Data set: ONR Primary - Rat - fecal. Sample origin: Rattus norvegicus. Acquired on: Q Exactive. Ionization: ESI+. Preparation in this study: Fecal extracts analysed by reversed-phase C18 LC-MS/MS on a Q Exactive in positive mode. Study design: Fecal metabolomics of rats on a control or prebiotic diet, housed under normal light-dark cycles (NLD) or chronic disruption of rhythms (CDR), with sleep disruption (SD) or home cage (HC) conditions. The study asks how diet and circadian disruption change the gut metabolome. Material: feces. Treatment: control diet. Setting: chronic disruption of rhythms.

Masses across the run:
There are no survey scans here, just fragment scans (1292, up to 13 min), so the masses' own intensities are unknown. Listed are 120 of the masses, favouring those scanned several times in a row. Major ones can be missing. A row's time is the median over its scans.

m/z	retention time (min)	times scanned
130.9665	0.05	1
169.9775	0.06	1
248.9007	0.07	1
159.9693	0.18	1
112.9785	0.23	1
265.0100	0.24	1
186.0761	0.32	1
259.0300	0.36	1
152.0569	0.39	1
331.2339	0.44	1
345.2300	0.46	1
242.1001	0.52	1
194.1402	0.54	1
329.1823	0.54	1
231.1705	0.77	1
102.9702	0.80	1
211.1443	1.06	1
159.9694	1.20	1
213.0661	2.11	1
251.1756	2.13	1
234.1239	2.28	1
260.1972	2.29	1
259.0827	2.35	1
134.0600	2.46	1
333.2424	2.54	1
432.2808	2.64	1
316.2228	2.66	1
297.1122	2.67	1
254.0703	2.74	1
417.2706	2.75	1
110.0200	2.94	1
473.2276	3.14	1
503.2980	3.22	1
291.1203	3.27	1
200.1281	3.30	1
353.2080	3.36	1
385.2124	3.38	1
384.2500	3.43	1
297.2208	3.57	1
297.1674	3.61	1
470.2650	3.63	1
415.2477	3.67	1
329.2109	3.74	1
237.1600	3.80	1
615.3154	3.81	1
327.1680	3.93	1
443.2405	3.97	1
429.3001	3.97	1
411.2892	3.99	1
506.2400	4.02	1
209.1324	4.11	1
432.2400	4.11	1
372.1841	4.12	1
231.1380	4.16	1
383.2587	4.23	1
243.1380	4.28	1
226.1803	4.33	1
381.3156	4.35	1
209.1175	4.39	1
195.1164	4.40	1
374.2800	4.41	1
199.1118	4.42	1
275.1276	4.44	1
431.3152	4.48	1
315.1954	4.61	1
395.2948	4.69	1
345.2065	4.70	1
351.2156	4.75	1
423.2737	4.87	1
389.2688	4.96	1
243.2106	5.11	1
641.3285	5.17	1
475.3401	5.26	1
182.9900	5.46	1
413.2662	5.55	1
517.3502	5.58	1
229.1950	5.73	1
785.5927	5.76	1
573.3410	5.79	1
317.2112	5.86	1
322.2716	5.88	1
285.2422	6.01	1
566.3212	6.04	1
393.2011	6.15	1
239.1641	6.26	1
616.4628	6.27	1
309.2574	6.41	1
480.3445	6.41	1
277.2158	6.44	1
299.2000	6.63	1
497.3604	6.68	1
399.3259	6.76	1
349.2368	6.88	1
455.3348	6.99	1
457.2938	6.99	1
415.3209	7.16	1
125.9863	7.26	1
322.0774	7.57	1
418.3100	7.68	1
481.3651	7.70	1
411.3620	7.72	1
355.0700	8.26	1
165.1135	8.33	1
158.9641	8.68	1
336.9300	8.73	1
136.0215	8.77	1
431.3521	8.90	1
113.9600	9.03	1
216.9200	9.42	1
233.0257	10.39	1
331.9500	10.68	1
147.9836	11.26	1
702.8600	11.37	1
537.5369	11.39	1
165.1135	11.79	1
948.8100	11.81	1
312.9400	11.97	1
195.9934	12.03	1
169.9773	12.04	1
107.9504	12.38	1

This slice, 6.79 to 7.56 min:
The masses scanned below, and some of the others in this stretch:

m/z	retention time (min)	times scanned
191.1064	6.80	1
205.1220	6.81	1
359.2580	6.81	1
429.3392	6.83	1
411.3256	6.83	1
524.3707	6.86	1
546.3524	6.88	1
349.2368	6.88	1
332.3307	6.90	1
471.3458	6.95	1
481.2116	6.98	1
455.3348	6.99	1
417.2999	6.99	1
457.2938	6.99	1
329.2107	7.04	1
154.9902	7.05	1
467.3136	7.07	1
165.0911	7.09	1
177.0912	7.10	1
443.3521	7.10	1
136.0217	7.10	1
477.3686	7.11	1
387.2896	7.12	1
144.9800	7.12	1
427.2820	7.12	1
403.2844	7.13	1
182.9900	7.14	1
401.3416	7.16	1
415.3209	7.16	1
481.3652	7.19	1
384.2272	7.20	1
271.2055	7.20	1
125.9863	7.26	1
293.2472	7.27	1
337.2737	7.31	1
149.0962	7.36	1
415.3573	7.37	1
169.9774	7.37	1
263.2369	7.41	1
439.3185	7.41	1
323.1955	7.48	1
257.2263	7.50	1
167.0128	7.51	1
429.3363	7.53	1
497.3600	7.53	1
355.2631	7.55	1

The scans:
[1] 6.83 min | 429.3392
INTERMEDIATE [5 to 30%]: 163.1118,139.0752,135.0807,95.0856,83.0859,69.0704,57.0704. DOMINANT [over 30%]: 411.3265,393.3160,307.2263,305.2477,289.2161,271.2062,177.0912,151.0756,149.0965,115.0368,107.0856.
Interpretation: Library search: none. No formula scored well. Fragments with one fitting formula: 163.1118 C11H15O+, 149.0965 C10H13O+, 135.0807 C9H11O+, 107.0856 C8H11+, 95.0856 C7H11+, 83.0859 C6H11+, 69.0704 C5H9+, 57.0704 C4H9+.

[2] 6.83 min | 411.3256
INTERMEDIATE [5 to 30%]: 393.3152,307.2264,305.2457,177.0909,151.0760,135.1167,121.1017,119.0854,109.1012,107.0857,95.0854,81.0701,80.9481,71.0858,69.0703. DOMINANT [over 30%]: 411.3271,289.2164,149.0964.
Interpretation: The ion is C28H43O2+.
Peak assignments:
- 69.0703 C5H9+
- 71.0858 C5H11+
- 81.0701 C6H9+
- 95.0854 C7H11+
- 107.0857 C8H11+
- 109.1012 C8H13+
- 119.0854 C9H11+
- 121.1017 C9H13+
- 135.1167 C10H15+
- 149.0964 C10H13O+
- 151.0760 C9H11O2+
- 177.0909 C11H13O2+
- 289.2164 C19H29O2+
- 393.3152 C28H41O+ (H2O lost)
- 411.3271 C28H43O2+ (precursor)

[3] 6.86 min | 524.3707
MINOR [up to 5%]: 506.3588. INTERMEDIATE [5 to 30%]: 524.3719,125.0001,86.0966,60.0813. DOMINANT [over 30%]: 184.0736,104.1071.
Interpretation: Lipid: LPC 18:0 (C26H54NO7P, [M+H]+). Branching and the place of the chain on the backbone are not determined.
Peak assignments:
- 60.0813 C3H10N+
- 86.0966 C5H12N+
- 104.1071 C5H14NO+
- 125.0001 C2H6O4P+
- 184.0736 C5H15NO4P+
- 524.3719 C26H55NO7P+ (precursor)

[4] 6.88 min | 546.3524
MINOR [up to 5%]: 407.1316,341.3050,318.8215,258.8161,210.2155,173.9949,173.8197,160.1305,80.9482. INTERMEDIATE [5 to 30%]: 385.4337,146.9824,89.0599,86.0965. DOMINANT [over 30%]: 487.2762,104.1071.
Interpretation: Elutes with scan 3, and the two masses fit one molecule, C26H54NO7P, as [M+H]+ there and [M+Na]+ here. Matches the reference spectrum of LPC 18:0: C26H54NO7P, ion [M+Na]+. Branching and the place of the chain on the backbone are not determined.
Peak assignments:
- 86.0965 C5H12N+
- 104.1071 C5H14NO+
- 146.9824 C2H5NaO4P+
- 341.3050 C21H41O3+

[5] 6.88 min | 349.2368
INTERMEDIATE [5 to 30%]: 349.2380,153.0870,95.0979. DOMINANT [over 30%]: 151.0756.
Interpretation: The ion is C21H33O4+.
Peak assignments:
- 151.0756 C9H11O2+
- 349.2380 C21H33O4+ (precursor)

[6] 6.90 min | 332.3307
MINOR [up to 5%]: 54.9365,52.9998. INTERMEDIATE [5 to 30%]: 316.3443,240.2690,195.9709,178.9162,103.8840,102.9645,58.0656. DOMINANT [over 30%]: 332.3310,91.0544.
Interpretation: Benzyl-dimethyl-tetradecylammonium, CCCCCCCCCCCCCC[N+](C)(C)Cc1ccccc1 or a close isomer (C23H42N, [M]+). Likely class: Benzene and substituted derivatives.
Peak assignments:
- 58.0656 C3H8N+
- 91.0544 C7H7+
- 240.2690 C16H34N+ (C7H8 lost)
- 332.3310 C23H42N+ (precursor)

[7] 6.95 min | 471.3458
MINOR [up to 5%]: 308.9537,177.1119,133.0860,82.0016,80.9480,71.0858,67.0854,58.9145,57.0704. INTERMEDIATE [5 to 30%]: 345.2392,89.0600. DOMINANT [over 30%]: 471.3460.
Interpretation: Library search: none. No formula scored well. Fragments with one fitting formula: 133.0860 C6H13O3+, 89.0600 C4H9O2+, 71.0858 C5H11+, 57.0704 C4H9+.

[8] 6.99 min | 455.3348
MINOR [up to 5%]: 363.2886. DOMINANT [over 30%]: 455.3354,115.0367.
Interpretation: Likely formula C24H48O6 ([M+Na]+, ion C24H48NaO6+).
Peak assignments:
- 115.0367 C3H8NaO3+
- 455.3354 C24H48NaO6+ (precursor)

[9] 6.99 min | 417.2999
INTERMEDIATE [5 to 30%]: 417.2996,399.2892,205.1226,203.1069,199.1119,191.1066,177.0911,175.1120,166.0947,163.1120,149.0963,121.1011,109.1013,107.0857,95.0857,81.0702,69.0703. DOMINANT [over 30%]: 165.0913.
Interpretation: The ion is C26H41O4+. Likely class: Prenol lipids.
Peak assignments:
- 69.0703 C5H9+
- 81.0702 C6H9+
- 95.0857 C7H11+
- 107.0857 C8H11+
- 109.1013 C8H13+
- 121.1011 C9H13+
- 149.0963 C10H13O+
- 163.1120 C11H15O+
- 165.0913 C10H13O2+
- 175.1120 C12H15O+
- 177.0911 C11H13O2+
- 191.1066 C12H15O2+
- 199.1119 C14H15O+
- 203.1069 C13H15O2+
- 205.1226 C13H17O2+
- 399.2892 C26H39O3+ (H2O lost)
- 417.2996 C26H41O4+ (precursor)

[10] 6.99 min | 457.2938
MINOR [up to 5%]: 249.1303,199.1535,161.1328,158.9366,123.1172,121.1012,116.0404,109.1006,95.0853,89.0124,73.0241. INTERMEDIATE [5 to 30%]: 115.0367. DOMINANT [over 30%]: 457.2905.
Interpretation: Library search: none. No formula scored well. Fragments with one fitting formula: 161.1328 C12H17+, 123.1172 C9H15+, 121.1012 C9H13+, 95.0853 C7H11+.

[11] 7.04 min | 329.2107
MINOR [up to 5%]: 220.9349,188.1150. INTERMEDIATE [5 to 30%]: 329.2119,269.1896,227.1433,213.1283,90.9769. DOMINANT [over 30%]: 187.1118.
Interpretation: Likely formula C21H28O3 ([M+H]+, ion C21H29O3+). Likely class: Prenol lipids.
Ranked candidates for C21H28O3 [M+H]+:
- methyl 7-oxodehydroabietate, COC(=O)C1(C)CCCC2(C)c3ccc(C(C)C)cc3C(=O)CC12 49%
- COC(=O)C1(C)CCCC2(C)c3cc(O)c(C(C)C)cc3C=CC12 14%
- C=C(C)c1cc(O)cc2c1CCC1C(C)(C(=O)OC)CCCC21C 6%
- none of these 31%
Peak assignments:
- 187.1118 C13H15O+
- 213.1283 C15H17O+
- 227.1433 C16H19O+
- 269.1896 C19H25O+ (C2H4O2 lost)
- 329.2119 C21H29O3+ (precursor)

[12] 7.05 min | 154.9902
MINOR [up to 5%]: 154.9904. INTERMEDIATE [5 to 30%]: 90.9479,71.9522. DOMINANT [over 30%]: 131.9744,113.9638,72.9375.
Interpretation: Reads as inorganic or metal-containing ion.

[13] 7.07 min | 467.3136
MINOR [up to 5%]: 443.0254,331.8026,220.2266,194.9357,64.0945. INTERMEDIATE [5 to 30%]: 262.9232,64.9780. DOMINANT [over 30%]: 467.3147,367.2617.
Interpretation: Tentatively CCCCCCCCCCCCCCCCCCOCC(COP(=O)(O)C(=O)O)OC or a related isomer (C23H47O7P, [M+H]+). A better scan would help confirm this.
Peak assignments:
- 367.2617 C18H40O5P+
- 467.3147 C23H48O7P+ (precursor)

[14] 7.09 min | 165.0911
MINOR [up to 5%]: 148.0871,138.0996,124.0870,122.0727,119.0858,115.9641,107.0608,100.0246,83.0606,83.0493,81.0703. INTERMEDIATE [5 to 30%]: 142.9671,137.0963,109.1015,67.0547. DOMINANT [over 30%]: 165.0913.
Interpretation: The ion is C10H13O2+. Possibly formed in the source.
Peak assignments:
- 67.0547 C5H7+ (C5H6O2 lost)
- 81.0703 C6H9+ (C4H4O2 lost)
- 109.1015 C8H13+ (C2O2 lost)
- 119.0858 C9H11+ (CH2O2 lost)
- 122.0727 C8H10O+•
- 137.0963 C9H13O+ (CO lost)
- 165.0913 C10H13O2+ (precursor)

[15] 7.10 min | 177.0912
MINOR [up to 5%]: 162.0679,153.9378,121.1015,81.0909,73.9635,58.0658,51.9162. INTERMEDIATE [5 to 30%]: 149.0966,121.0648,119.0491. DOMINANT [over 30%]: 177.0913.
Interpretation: The ion is C11H13O2+.
Peak assignments:
- 119.0491 C8H7O+ (C3H6O lost)
- 121.0648 C8H9O+ (C3H4O lost)
- 121.1015 C9H13+ (C2O2 lost)
- 149.0966 C10H13O+ (CO lost)
- 162.0679 C10H10O2+•
- 177.0913 C11H13O2+ (precursor)

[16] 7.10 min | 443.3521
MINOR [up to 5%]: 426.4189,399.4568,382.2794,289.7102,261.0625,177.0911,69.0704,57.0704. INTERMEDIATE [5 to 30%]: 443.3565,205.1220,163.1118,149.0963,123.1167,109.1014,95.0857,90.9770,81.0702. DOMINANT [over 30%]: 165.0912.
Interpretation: The ion is C29H47O3+.
Peak assignments:
- 69.0704 C5H9+
- 81.0702 C6H9+
- 95.0857 C7H11+
- 109.1014 C8H13+
- 123.1167 C9H15+
- 149.0963 C10H13O+
- 163.1118 C11H15O+
- 165.0912 C10H13O2+
- 177.0911 C11H13O2+
- 205.1220 C13H17O2+
- 443.3565 C29H47O3+ (precursor)

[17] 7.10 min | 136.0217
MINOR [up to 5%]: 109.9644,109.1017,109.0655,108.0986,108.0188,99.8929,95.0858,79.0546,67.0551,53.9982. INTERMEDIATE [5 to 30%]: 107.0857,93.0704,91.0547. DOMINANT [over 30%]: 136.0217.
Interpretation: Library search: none. No formula scored well.

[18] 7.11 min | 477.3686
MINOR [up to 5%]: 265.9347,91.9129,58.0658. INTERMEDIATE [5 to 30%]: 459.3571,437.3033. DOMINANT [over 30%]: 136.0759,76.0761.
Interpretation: Likely formula C28H48N2O4 ([M+H]+, ion C28H49N2O4+). Likely class: Carboxylic acids and derivatives.
Peak assignments:
- 58.0658 C3H8N+
- 76.0761 C3H10NO+
- 136.0759 C8H10NO+
- 459.3571 C28H47N2O3+ (H2O lost)

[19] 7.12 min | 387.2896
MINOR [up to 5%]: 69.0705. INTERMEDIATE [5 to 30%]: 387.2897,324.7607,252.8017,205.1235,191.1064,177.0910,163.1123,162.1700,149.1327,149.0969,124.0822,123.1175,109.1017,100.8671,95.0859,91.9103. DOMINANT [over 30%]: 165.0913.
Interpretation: The ion is C25H39O3+.
Peak assignments:
- 69.0705 C5H9+
- 95.0859 C7H11+
- 109.1017 C8H13+
- 123.1175 C9H15+
- 149.0969 C10H13O+
- 149.1327 C11H17+
- 163.1123 C11H15O+
- 165.0913 C10H13O2+
- 177.0910 C11H13O2+
- 191.1064 C12H15O2+
- 205.1235 C13H17O2+
- 387.2897 C25H39O3+ (precursor)

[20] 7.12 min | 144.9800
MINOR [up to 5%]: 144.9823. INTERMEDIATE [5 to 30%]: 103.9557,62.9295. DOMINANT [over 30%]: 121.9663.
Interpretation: Reads as inorganic or metal-containing ion. A better scan would help confirm this.

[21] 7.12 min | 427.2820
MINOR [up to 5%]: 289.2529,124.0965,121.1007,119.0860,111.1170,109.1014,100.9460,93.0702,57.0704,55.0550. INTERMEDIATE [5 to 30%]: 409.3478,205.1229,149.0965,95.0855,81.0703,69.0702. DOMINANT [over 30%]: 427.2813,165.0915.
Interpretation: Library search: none. Candidate ion formulas, none certain: C25H40NaO4+, score 0.19. Fragments with one fitting formula: 165.0915 C10H13O2+, 149.0965 C10H13O+, 119.0860 C9H11+, 111.1170 C8H15+, 109.1014 C8H13+, 95.0855 C7H11+, 81.0703 C6H9+, 69.0702 C5H9+.

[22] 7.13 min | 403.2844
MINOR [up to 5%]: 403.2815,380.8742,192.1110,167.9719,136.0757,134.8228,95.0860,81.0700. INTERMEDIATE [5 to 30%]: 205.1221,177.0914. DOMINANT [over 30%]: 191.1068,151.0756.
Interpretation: The ion is C25H39O4+.
Peak assignments:
- 81.0700 C6H9+
- 151.0756 C9H11O2+
- 177.0914 C11H13O2+
- 191.1068 C12H15O2+
- 205.1221 C13H17O2+
- 403.2815 C25H39O4+ (precursor)

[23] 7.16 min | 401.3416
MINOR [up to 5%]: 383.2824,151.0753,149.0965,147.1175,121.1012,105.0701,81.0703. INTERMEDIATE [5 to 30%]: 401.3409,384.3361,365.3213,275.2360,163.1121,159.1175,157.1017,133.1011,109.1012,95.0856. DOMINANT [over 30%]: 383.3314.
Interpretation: The ion is C27H45O2+. Likely class: Steroids and steroid derivatives.
Peak assignments:
- 81.0703 C6H9+
- 95.0856 C7H11+
- 105.0701 C8H9+
- 109.1012 C8H13+
- 121.1012 C9H13+
- 133.1011 C10H13+
- 147.1175 C11H15+
- 149.0965 C10H13O+
- 151.0753 C9H11O2+
- 157.1017 C12H13+
- 159.1175 C12H15+
- 163.1121 C11H15O+
- 365.3213 C27H41+ (2 H2O lost)
- 383.3314 C27H43O+ (H2O lost)
- 401.3409 C27H45O2+ (precursor)

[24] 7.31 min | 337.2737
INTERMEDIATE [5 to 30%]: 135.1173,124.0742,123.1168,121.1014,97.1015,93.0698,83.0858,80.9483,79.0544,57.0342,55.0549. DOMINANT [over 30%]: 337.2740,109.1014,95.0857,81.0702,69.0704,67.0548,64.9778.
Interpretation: The ion is C21H37O3+.
Peak assignments:
- 55.0549 C4H7+
- 57.0342 C3H5O+
- 67.0548 C5H7+
- 69.0704 C5H9+
- 79.0544 C6H7+
- 81.0702 C6H9+
- 83.0858 C6H11+
- 93.0698 C7H9+
- 95.0857 C7H11+
- 97.1015 C7H13+
- 109.1014 C8H13+
- 121.1014 C9H13+
- 123.1168 C9H15+
- 135.1173 C10H15+
- 337.2740 C21H37O3+ (precursor)

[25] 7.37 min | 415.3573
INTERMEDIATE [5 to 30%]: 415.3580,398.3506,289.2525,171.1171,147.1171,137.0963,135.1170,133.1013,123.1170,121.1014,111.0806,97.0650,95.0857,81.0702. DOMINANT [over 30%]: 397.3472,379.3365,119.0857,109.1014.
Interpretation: Likely formula C28H46O2 ([M+H]+, ion C28H47O2+). Likely class: Steroids and steroid derivatives.
Peak assignments:
- 81.0702 C6H9+
- 95.0857 C7H11+
- 97.0650 C6H9O+
- 109.1014 C8H13+
- 111.0806 C7H11O+
- 119.0857 C9H11+
- 121.1014 C9H13+
- 123.1170 C9H15+
- 133.1013 C10H13+
- 135.1170 C10H15+
- 137.0963 C9H13O+
- 147.1171 C11H15+
- 171.1171 C13H15+
- 289.2525 C20H33O+
- 379.3365 C28H43+ (2 H2O lost)
- 397.3472 C28H45O+ (H2O lost)
- 415.3580 C28H47O2+ (precursor)

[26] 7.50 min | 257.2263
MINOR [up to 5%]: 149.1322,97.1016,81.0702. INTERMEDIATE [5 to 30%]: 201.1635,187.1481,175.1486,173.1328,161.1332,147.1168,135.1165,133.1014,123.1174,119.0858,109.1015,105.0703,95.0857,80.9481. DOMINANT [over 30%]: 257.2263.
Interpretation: The ion is C19H29+.
Peak assignments:
- 81.0702 C6H9+
- 95.0857 C7H11+
- 97.1016 C7H13+
- 105.0703 C8H9+
- 109.1015 C8H13+
- 119.0858 C9H11+
- 123.1174 C9H15+
- 133.1014 C10H13+
- 135.1165 C10H15+
- 147.1168 C11H15+
- 149.1322 C11H17+
- 161.1332 C12H17+ (C7H12 lost)
- 173.1328 C13H17+ (C6H12 lost)
- 175.1486 C13H19+ (C6H10 lost)
- 187.1481 C14H19+ (C5H10 lost)
- 201.1635 C15H21+ (C4H8 lost)
- 257.2263 C19H29+ (precursor)

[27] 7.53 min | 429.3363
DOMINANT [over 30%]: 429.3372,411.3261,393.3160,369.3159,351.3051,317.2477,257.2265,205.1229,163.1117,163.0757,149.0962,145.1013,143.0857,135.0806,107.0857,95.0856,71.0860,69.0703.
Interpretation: The ion is C28H45O3+.
Peak assignments:
- 69.0703 C5H9+
- 71.0860 C5H11+
- 95.0856 C7H11+
- 107.0857 C8H11+
- 135.0806 C9H11O+
- 143.0857 C11H11+
- 145.1013 C11H13+
- 149.0962 C10H13O+
- 163.0757 C10H11O2+
- 163.1117 C11H15O+
- 205.1229 C13H17O2+
- 257.2265 C19H29+
- 317.2477 C21H33O2+
- 351.3051 C26H39+ (C2H6O3 lost)
- 369.3159 C26H41O+ (C2H4O2 lost)
- 393.3160 C28H41O+ (2 H2O lost)
- 411.3261 C28H43O2+ (H2O lost)
- 429.3372 C28H45O3+ (precursor)

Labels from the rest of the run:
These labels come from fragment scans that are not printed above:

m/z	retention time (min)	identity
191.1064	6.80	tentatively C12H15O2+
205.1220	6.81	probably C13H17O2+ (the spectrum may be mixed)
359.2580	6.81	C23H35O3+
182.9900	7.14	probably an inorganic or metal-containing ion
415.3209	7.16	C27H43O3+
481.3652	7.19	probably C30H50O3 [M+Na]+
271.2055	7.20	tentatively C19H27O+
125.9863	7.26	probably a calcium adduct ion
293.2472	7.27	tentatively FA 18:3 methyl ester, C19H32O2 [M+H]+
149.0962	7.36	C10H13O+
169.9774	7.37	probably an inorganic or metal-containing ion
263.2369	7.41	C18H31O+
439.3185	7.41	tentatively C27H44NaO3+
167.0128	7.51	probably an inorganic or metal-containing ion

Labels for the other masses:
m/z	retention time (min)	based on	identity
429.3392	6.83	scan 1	unknown
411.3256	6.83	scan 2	C28H43O2+
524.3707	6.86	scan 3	LPC 18:0, C26H54NO7P [M+H]+
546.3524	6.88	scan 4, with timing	probably [M+Na]+ of the molecule that gives 524.3707 (LPC 18:0)
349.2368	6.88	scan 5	C21H33O4+
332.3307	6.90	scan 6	Benzyl-dimethyl-tetradecylammonium or an isomer, C23H42N [M]+, usually a lab contaminant
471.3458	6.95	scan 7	unknown
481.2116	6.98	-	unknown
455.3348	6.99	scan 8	probably C24H48O6 [M+Na]+
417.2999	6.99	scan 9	C26H41O4+
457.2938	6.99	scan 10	unknown
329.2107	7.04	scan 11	probably C21H28O3 [M+H]+
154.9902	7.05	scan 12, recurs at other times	probably an inorganic or metal-containing ion (perhaps background, or a peak's tail)
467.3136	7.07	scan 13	tentatively CCCCCCCCCCCCCCCCCCOCC(COP(=O)(O)C(=O)O)OC or an isomer, C23H47O7P [M+H]+
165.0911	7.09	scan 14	C10H13O2+
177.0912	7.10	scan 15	C11H13O2+
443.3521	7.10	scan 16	C29H47O3+
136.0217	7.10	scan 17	unknown
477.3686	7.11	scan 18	probably C28H48N2O4 [M+H]+
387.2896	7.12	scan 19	C25H39O3+
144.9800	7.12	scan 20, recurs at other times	probably an inorganic or metal-containing ion (perhaps background, or a peak's tail)
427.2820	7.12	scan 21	unknown
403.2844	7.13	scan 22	C25H39O4+
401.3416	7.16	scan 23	C27H45O2+
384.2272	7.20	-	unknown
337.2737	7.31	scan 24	C21H37O3+
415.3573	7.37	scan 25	probably C28H46O2 [M+H]+
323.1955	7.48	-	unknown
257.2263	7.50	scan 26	C19H29+
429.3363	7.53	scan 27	C28H45O3+
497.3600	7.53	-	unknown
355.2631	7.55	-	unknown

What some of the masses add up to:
- At 6.86 min, 2 masses probably come from one molecule, LPC 18:0 (C26H54NO7P): 524.3707 [M+H]+ and 546.3524 [M+Na]+.